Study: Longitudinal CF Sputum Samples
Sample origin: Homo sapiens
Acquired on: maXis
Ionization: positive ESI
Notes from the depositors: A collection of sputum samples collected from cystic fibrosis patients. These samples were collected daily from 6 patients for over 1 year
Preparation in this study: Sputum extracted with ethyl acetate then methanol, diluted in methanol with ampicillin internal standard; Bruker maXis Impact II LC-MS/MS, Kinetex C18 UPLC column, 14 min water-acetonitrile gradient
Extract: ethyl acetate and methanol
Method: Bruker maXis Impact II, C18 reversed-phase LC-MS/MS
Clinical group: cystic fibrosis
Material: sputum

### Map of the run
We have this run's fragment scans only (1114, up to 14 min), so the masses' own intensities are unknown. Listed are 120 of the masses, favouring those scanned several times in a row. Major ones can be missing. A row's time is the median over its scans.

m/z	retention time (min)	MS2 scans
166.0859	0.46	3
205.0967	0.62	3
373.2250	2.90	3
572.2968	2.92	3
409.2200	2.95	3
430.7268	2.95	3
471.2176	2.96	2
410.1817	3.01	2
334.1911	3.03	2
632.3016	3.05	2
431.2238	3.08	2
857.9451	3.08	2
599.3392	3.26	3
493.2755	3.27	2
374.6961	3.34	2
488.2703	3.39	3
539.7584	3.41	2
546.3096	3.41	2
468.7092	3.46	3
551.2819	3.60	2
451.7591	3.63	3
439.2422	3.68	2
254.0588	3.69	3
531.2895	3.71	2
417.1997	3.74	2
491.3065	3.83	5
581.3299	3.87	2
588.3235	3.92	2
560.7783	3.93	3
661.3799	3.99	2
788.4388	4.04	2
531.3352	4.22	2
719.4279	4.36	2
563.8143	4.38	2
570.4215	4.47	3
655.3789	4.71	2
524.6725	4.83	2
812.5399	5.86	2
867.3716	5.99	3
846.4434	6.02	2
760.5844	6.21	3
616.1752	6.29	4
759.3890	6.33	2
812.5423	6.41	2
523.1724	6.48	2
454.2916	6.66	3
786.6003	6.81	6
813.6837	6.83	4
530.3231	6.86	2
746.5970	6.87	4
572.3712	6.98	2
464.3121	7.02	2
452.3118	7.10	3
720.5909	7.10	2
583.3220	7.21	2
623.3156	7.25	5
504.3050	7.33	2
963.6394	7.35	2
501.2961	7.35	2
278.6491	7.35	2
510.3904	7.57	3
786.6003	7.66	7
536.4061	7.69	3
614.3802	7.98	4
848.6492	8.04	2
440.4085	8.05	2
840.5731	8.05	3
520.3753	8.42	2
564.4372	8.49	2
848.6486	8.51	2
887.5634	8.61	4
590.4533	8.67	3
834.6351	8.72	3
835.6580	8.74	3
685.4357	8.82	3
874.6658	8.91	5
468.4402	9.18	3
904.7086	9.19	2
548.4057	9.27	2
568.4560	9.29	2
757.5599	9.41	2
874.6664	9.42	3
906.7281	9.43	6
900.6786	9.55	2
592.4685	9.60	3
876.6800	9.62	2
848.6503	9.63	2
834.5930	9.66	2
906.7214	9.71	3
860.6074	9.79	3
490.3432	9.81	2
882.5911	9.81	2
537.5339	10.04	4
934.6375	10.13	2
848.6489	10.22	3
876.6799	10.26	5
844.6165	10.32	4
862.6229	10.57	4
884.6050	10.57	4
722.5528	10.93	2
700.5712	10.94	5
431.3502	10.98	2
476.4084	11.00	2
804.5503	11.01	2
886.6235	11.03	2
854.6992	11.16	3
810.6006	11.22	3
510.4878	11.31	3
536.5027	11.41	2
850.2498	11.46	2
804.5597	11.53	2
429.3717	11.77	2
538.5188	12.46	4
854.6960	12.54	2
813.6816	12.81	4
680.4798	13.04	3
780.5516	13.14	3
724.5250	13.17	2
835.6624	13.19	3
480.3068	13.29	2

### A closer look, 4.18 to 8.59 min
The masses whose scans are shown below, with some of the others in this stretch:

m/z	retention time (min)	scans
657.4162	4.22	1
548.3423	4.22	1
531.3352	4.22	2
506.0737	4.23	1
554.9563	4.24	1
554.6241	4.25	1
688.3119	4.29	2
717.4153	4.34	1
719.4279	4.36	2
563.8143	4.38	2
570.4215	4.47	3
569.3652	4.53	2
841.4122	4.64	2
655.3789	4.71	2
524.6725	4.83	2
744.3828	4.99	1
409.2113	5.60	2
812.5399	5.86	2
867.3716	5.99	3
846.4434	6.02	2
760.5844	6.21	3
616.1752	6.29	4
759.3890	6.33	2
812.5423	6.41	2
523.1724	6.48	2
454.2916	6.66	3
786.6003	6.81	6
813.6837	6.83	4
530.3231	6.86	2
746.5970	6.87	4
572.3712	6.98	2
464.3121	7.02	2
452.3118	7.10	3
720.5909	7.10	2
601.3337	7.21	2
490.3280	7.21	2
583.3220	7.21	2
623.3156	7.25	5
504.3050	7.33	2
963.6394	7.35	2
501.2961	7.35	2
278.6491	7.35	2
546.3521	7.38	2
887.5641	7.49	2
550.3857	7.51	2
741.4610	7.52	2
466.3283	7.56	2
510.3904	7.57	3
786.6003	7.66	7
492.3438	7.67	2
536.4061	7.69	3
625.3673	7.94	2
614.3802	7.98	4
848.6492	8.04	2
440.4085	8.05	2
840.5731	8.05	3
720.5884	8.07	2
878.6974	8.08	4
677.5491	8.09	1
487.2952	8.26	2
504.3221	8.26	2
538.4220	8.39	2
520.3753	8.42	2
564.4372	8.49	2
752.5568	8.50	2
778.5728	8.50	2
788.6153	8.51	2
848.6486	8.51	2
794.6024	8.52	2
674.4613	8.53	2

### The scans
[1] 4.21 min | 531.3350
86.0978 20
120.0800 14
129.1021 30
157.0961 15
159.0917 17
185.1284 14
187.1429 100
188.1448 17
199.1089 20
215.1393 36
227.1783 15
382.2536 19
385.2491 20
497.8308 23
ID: By mass alone: 159.0917 C10H11N2+, 129.1021 C6H13N2O+, 120.0800 C8H10N+. No confident formula. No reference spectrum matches.

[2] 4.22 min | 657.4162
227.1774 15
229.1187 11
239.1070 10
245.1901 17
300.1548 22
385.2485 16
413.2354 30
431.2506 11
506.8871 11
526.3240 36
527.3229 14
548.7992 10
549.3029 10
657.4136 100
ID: Tentative composition C31H57N6O9+. (p = 0.55).
Candidates for C31H56N6O9 [M+H]+, with the chance of each: CCC(C)C(NC(=O)C(C)NC(=O)C(CC(C)C)NC(=O)C(CC(C)C)NC(=O)C(CC(=O)O)NC(=O)C(N)CC(C)C)C(=O)O, p=0.14; CCC(C)C(N)C(=O)NC(C(=O)NC(CC(=O)O)C(=O)NC(C)C(=O)NC(CC(C)C)C(=O)NC(C(=O)O)C(C)CC)C(C)CC (in silico), p=0.06; something else, p=0.80
Peak formulas, by exact mass: 239.1070 C16H15O2+; 245.1901 C17H25O+; 300.1548 C13H22N3O5+; 413.2354 C14H33N6O8+; 527.3229 C29H43N4O5+; 549.3029 C28H43N3O8+•; 657.4136 C31H57N6O9+ precursor

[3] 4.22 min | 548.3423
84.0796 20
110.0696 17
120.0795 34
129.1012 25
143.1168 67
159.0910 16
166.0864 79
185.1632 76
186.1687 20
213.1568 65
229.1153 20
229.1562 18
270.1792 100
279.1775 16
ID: The ion is C28H46N5O6+. A better scan would help confirm this.

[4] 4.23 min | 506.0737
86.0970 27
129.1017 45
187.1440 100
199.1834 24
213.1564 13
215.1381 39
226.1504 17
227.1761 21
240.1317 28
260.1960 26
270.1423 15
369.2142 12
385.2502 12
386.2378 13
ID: By mass alone: 129.1017 C6H13N2O+. No confident formula. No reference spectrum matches.

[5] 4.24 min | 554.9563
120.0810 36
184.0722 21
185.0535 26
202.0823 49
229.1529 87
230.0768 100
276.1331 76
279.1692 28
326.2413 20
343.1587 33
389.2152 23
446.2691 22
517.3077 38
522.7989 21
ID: By mass alone: 120.0810 C8H10N+. No confident formula. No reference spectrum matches.

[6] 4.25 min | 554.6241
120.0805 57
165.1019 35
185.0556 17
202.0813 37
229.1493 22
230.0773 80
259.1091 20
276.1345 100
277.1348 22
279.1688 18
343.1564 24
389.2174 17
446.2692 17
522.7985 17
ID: By mass alone: 165.1019 C9H13N2O+, 120.0805 C8H10N+. No confident formula. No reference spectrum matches.

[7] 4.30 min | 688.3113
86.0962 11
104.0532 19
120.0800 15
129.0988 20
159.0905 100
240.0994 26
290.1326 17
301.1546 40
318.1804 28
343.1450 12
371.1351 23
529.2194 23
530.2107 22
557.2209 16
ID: By mass alone: 120.0800 C8H10N+, 86.0962 C5H12N+. No confident formula. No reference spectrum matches.

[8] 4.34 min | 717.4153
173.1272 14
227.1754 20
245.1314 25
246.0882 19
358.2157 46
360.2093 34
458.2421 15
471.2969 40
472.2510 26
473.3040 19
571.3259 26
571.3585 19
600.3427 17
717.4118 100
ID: Losses from the precursor: C6H10O4 to 571.3585. No confident formula. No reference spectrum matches.

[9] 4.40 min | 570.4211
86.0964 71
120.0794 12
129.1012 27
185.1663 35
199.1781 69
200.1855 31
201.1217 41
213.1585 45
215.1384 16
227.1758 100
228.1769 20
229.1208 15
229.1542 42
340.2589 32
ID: Tentative composition C29H56N5O6+. (p = 0.76).
Candidates for C29H55N5O6 [M+H]+, with the chance of each: CC(C)CC(N)C(=O)NC(C(=O)NC(CC(C)C)C(=O)NC(CC(C)C)C(=O)NC(CC(C)C)C(=O)O)C(C)C, p=0.04; CCC(C)C(NC(=O)C(N)CC(C)C)C(=O)NC(C(=O)NC(C(=O)NC(C(=O)O)C(C)C)C(C)CC)C(C)CC (in silico), p=0.04; CCC(C)C(NC(=O)C(N)CC(C)C)C(=O)NC(CC(C)C)C(=O)NC(CC(C)C)C(=O)NC(C(=O)O)C(C)C (in silico), p=0.03; something else, p=0.89
Peak formulas, by exact mass: 86.0964 C5H12N+; 129.1012 C6H13N2O+; 213.1585 C11H21N2O2+; 215.1384 C10H19N2O3+; 227.1758 C12H23N2O2+; 229.1208 C13H15N3O+•; 229.1542 C11H21N2O3+; 340.2589 C18H34N3O3+

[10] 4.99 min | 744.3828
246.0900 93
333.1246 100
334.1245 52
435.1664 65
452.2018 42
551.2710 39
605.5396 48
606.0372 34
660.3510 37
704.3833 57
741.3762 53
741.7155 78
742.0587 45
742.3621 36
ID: No confident formula. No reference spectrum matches.

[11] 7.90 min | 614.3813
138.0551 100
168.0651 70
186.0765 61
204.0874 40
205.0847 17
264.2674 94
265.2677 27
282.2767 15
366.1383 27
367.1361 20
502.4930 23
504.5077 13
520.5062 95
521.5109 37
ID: By mass alone: 168.0651 C8H10NO3+, 138.0551 C7H8NO2+. No confident formula. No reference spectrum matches.

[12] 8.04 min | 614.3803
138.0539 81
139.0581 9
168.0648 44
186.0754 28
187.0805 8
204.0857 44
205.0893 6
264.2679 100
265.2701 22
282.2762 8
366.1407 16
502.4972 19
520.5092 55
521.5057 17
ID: No confident formula. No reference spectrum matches.

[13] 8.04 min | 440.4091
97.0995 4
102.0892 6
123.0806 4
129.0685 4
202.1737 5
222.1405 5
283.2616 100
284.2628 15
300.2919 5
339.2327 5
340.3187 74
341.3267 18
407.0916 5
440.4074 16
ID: Tentative composition C27H54NO3+. A better scan would help confirm this.

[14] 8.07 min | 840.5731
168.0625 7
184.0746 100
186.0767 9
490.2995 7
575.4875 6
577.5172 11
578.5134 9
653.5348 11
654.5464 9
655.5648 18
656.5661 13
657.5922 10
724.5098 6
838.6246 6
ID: Tentatively the lipid PS 40:4 (C46H82NO10P, [M+H]+). (p = 0.64).
Peak formulas, by exact mass: 575.4875 C33H67O7+; 577.5172 C37H69O4+; 578.5134 C36H68NO4+; 653.5348 C39H73O7+; 654.5464 C42H72NO4+; 655.5648 C43H75O4+; 724.5098 C37H75NO10P+

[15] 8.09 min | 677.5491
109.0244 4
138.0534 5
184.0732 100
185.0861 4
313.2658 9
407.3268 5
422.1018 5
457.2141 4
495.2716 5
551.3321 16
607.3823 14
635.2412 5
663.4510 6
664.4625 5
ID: Tentative composition C37H76N2O6P+. What was isolated is the M+2 isotope of that ion. (p = 0.55)

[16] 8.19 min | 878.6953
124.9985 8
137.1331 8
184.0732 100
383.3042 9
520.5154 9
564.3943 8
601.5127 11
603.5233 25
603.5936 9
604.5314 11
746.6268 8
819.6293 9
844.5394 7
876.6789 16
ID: Tentative composition C52H97NO7P+. (p = 0.58).
Peak formulas, by exact mass: 137.1331 C10H17+

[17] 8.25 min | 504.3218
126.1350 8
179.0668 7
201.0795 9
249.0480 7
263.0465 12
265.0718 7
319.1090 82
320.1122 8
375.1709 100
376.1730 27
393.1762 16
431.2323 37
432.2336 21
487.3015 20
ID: Tentative composition C29H47NO4P+. This ion alone may not settle the call. (p = 0.74).
Peak formulas, by exact mass: 263.0465 C13H12O4P+; 319.1090 C17H20O4P+; 375.1709 C21H28O4P+; 431.2323 C25H36O4P+ (loss of C4H11N)

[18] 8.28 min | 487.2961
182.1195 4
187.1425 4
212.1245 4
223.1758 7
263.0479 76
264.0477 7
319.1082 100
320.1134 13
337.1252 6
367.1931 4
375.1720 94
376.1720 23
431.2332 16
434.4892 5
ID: Tentative composition C29H44O4P+. A better scan would help confirm this. (p = 0.80).
Peak formulas, by exact mass: 319.1082 C17H20O4P+; 375.1720 C21H28O4P+; 431.2332 C25H36O4P+ (loss of C4H8)

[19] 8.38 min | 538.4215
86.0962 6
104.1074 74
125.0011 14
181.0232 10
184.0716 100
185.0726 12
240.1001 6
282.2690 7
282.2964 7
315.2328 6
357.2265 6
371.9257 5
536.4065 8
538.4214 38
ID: The ion is C28H61NO6P+. A better scan would help confirm this.

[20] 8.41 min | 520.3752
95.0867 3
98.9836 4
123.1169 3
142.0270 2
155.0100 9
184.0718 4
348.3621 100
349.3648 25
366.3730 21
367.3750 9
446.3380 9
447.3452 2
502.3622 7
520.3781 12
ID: Likely the lipid LPE O-22:2 (C27H54NO6P, [M+H]+). (p = 0.87).
Peak formulas, by exact mass: 155.0100 C3H8O5P+; 348.3621 C24H46N+; 366.3730 C24H48NO+; 446.3380 C24H49NO4P+ (loss of C3H6O2); 520.3781 C27H55NO6P+ precursor

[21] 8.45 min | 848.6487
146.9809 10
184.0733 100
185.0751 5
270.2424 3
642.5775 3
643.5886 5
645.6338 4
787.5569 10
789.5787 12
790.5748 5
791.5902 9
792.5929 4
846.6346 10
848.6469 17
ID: Tentatively the lipid PC O-42:6 (C50H90NO7P, [M+H]+). A better scan would help confirm this. (p = 0.66).
Peak formulas, by exact mass: 789.5787 C47H82O7P+ (loss of C3H9N); 790.5748 C46H81NO7P+ (loss of C4H10); 791.5902 C47H84O7P+ (loss of C3H7N); 848.6469 C50H91NO7P+ precursor

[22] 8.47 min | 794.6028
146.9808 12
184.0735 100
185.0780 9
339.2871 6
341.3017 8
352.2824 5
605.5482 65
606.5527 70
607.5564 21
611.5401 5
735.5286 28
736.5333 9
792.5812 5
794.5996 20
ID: Tentatively the lipid PC O-38:5 (C46H84NO7P, [M+H]+). A better scan would help confirm this. (p = 0.69).
Peak formulas, by exact mass: 605.5482 C39H73O4+; 611.5401 C41H71O3+; 735.5286 C43H76O7P+ (loss of C3H9N); 794.5996 C46H85NO7P+ precursor

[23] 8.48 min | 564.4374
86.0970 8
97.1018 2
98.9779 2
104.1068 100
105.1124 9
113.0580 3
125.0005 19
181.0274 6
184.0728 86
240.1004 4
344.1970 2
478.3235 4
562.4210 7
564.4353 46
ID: Tentatively the lipid LPC O-22:1 (C30H62NO6P, [M+H]+). (p = 0.93).
Peak formulas, by exact mass: 86.0970 C5H12N+; 104.1068 C5H14NO+; 125.0005 C2H6O4P+; 564.4353 C30H63NO6P+ precursor

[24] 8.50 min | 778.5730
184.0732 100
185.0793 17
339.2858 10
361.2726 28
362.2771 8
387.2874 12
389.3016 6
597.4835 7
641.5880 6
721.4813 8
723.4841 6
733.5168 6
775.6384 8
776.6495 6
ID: Tentative composition C45H81NO7P+.
Peak formulas, by exact mass: 361.2726 C23H37O3+; 387.2874 C25H39O3+; 597.4835 C32H70O7P+; 641.5880 C43H77O3+; 733.5168 C43H74O7P+ (loss of C2H7N)

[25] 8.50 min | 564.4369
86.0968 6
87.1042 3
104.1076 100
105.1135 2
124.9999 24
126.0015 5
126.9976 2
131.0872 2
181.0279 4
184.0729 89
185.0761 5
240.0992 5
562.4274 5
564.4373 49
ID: Tentatively the lipid LPC O-22:1 (C30H62NO6P, [M+H]+). A better scan would help confirm this. (p = 0.54).
Peak formulas, by exact mass: 86.0968 C5H12N+; 104.1076 C5H14NO+; 124.9999 C2H6O4P+; 240.0992 C8H19NO5P+; 564.4373 C30H63NO6P+ precursor

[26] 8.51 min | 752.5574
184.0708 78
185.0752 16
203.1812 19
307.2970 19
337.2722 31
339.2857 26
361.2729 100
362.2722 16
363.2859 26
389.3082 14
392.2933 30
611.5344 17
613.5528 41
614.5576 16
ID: The ion is C43H79NO7P+. A better scan would help confirm this. (p = 0.91).
Peak formulas, by exact mass: 337.2722 C21H37O3+; 361.2729 C23H37O3+; 389.3082 C28H39N+•; 613.5528 C41H73O3+

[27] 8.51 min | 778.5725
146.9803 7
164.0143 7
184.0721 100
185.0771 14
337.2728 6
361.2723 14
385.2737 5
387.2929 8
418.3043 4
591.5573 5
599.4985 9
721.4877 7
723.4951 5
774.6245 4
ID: Likely formula C45H80NO7P ([M+H]+, ion C45H81NO7P+). (p = 0.82). Class: Glycerophospholipids.
Peak formulas, by exact mass: 337.2728 C21H37O3+; 361.2723 C23H37O3+; 385.2737 C25H37O3+

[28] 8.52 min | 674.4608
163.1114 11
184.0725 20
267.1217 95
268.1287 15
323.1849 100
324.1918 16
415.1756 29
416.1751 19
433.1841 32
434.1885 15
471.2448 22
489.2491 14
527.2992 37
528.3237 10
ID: [M+NH4]+ of C39H60O8, probably CC(C)(C)c1cc(CCC(=O)OCC(CO)(CO)COC(=O)CCc2cc(C(C)(C)C)c(O)c(C(C)(C)C)c2)cc(C(C)(C)C)c1O. (p = 0.73). Class: Benzene and substituted derivatives.
Candidates for C39H60O8 [M+NH4]+, with the chance of each: CC(C)(C)c1cc(CCC(=O)OCC(CO)(CO)COC(=O)CCc2cc(C(C)(C)C)c(O)c(C(C)(C)C)c2)cc(C(C)(C)C)c1O, p=0.73; something else, p=0.27
Peak formulas, by exact mass: 163.1114 C11H15O+; 267.1217 C14H19O5+; 323.1849 C18H27O5+; 324.1918 C18H28O5+•; 433.1841 C23H29O8+; 489.2491 C27H37O8+

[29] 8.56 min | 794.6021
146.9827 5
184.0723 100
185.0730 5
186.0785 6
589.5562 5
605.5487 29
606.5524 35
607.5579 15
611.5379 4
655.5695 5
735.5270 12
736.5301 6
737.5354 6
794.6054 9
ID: Tentatively the lipid PC O-38:5 (C46H84NO7P, [M+H]+). A better scan would help confirm this. (p = 0.69).
Peak formulas, by exact mass: 589.5562 C39H73O3+; 605.5487 C39H73O4+; 611.5379 C41H71O3+; 794.6054 C46H85NO7P+ precursor

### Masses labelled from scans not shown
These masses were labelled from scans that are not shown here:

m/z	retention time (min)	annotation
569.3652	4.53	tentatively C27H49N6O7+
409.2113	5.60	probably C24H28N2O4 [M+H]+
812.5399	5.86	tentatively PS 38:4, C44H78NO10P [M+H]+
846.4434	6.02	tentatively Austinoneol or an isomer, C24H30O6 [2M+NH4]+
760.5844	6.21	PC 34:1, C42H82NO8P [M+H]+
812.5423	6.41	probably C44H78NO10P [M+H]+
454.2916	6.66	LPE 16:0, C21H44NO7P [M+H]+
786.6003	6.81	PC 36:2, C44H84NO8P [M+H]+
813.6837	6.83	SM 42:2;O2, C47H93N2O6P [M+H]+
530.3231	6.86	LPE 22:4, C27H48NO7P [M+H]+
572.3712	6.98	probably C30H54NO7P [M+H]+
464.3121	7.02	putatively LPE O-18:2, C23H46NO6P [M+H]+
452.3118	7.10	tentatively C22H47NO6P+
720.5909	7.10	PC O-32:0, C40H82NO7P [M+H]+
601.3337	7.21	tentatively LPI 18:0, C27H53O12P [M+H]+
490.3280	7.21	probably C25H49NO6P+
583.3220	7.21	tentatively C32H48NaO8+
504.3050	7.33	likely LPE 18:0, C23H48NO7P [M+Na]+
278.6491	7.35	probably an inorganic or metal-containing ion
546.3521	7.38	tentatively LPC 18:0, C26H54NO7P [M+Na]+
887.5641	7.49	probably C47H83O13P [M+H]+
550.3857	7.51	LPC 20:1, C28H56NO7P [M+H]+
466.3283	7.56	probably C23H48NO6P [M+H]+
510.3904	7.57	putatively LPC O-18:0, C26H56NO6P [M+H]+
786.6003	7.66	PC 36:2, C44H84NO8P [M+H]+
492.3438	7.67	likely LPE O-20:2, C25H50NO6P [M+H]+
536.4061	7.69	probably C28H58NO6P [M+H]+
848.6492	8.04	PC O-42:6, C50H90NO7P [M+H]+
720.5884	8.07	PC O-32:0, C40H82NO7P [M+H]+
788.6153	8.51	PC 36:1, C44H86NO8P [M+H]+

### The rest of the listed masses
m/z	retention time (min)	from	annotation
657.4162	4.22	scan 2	tentatively C31H57N6O9+
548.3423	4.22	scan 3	probably C28H46N5O6+
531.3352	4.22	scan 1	no label
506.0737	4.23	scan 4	no label
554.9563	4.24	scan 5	no label
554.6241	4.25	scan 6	no label
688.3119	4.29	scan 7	no label
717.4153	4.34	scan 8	no label
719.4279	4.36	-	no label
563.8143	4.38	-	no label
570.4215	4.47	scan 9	tentatively C29H56N5O6+
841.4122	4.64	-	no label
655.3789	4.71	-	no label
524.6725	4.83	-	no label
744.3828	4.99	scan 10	no label
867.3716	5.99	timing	probably [2M+K]+ of the molecule that gives 846.4434 (tentatively Austinoneol or an isomer)
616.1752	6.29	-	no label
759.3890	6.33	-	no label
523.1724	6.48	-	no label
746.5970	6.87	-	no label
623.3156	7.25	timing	probably [M+Na]+ of the molecule that gives 601.3337 (tentatively LPI 18:0)
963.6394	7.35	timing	probably [2M+H]+ of the molecule that gives 504.3050 (likely LPE 18:0)
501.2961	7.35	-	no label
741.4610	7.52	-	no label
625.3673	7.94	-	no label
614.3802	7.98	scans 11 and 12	no label
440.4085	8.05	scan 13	tentatively C27H54NO3+
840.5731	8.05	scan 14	tentatively PS 40:4, C46H82NO10P [M+H]+
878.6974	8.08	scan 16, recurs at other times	tentatively C52H97NO7P+ (perhaps background, or a peak's tail)
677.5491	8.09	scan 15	perhaps an isotope peak of C37H76N2O6P+
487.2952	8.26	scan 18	tentatively C29H44O4P+
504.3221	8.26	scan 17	tentatively C29H47NO4P+
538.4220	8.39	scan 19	probably C28H61NO6P+
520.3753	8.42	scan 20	likely LPE O-22:2, C27H54NO6P [M+H]+
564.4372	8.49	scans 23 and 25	tentatively LPC O-22:1, C30H62NO6P [M+H]+
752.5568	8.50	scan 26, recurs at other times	probably C43H79NO7P+ (perhaps background, or a peak's tail)
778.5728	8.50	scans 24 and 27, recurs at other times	probably C45H80NO7P [M+H]+ (perhaps background, or a peak's tail)
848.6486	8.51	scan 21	tentatively PC O-42:6, C50H90NO7P [M+H]+
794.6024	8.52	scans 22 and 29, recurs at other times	tentatively PC O-38:5, C46H84NO7P [M+H]+ (perhaps background, or a peak's tail)
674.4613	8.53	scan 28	likely CC(C)(C)c1cc(CCC(=O)OCC(CO)(CO)COC(=O)CCc2cc(C(C)(C)C)c(O)c(C(C)(C)C)c2)cc(C(C)(C)C)c1O, C39H60O8 [M+NH4]+, usually a lab contaminant

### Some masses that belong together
- At 6.02 min, 2 masses probably come from one molecule, tentatively Austinoneol or an isomer (C24H30O6): 846.4434 [2M+NH4]+ and 867.3716 [2M+K]+.
- At 7.21 min, 2 masses probably come from one molecule, tentatively LPI 18:0 (C27H53O12P): 601.3337 [M+H]+ and 623.3156 [M+Na]+.
- At 7.33 min, 2 masses probably come from one molecule, likely LPE 18:0 (C23H48NO7P): 504.3050 [M+Na]+ and 963.6394 [2M+H]+.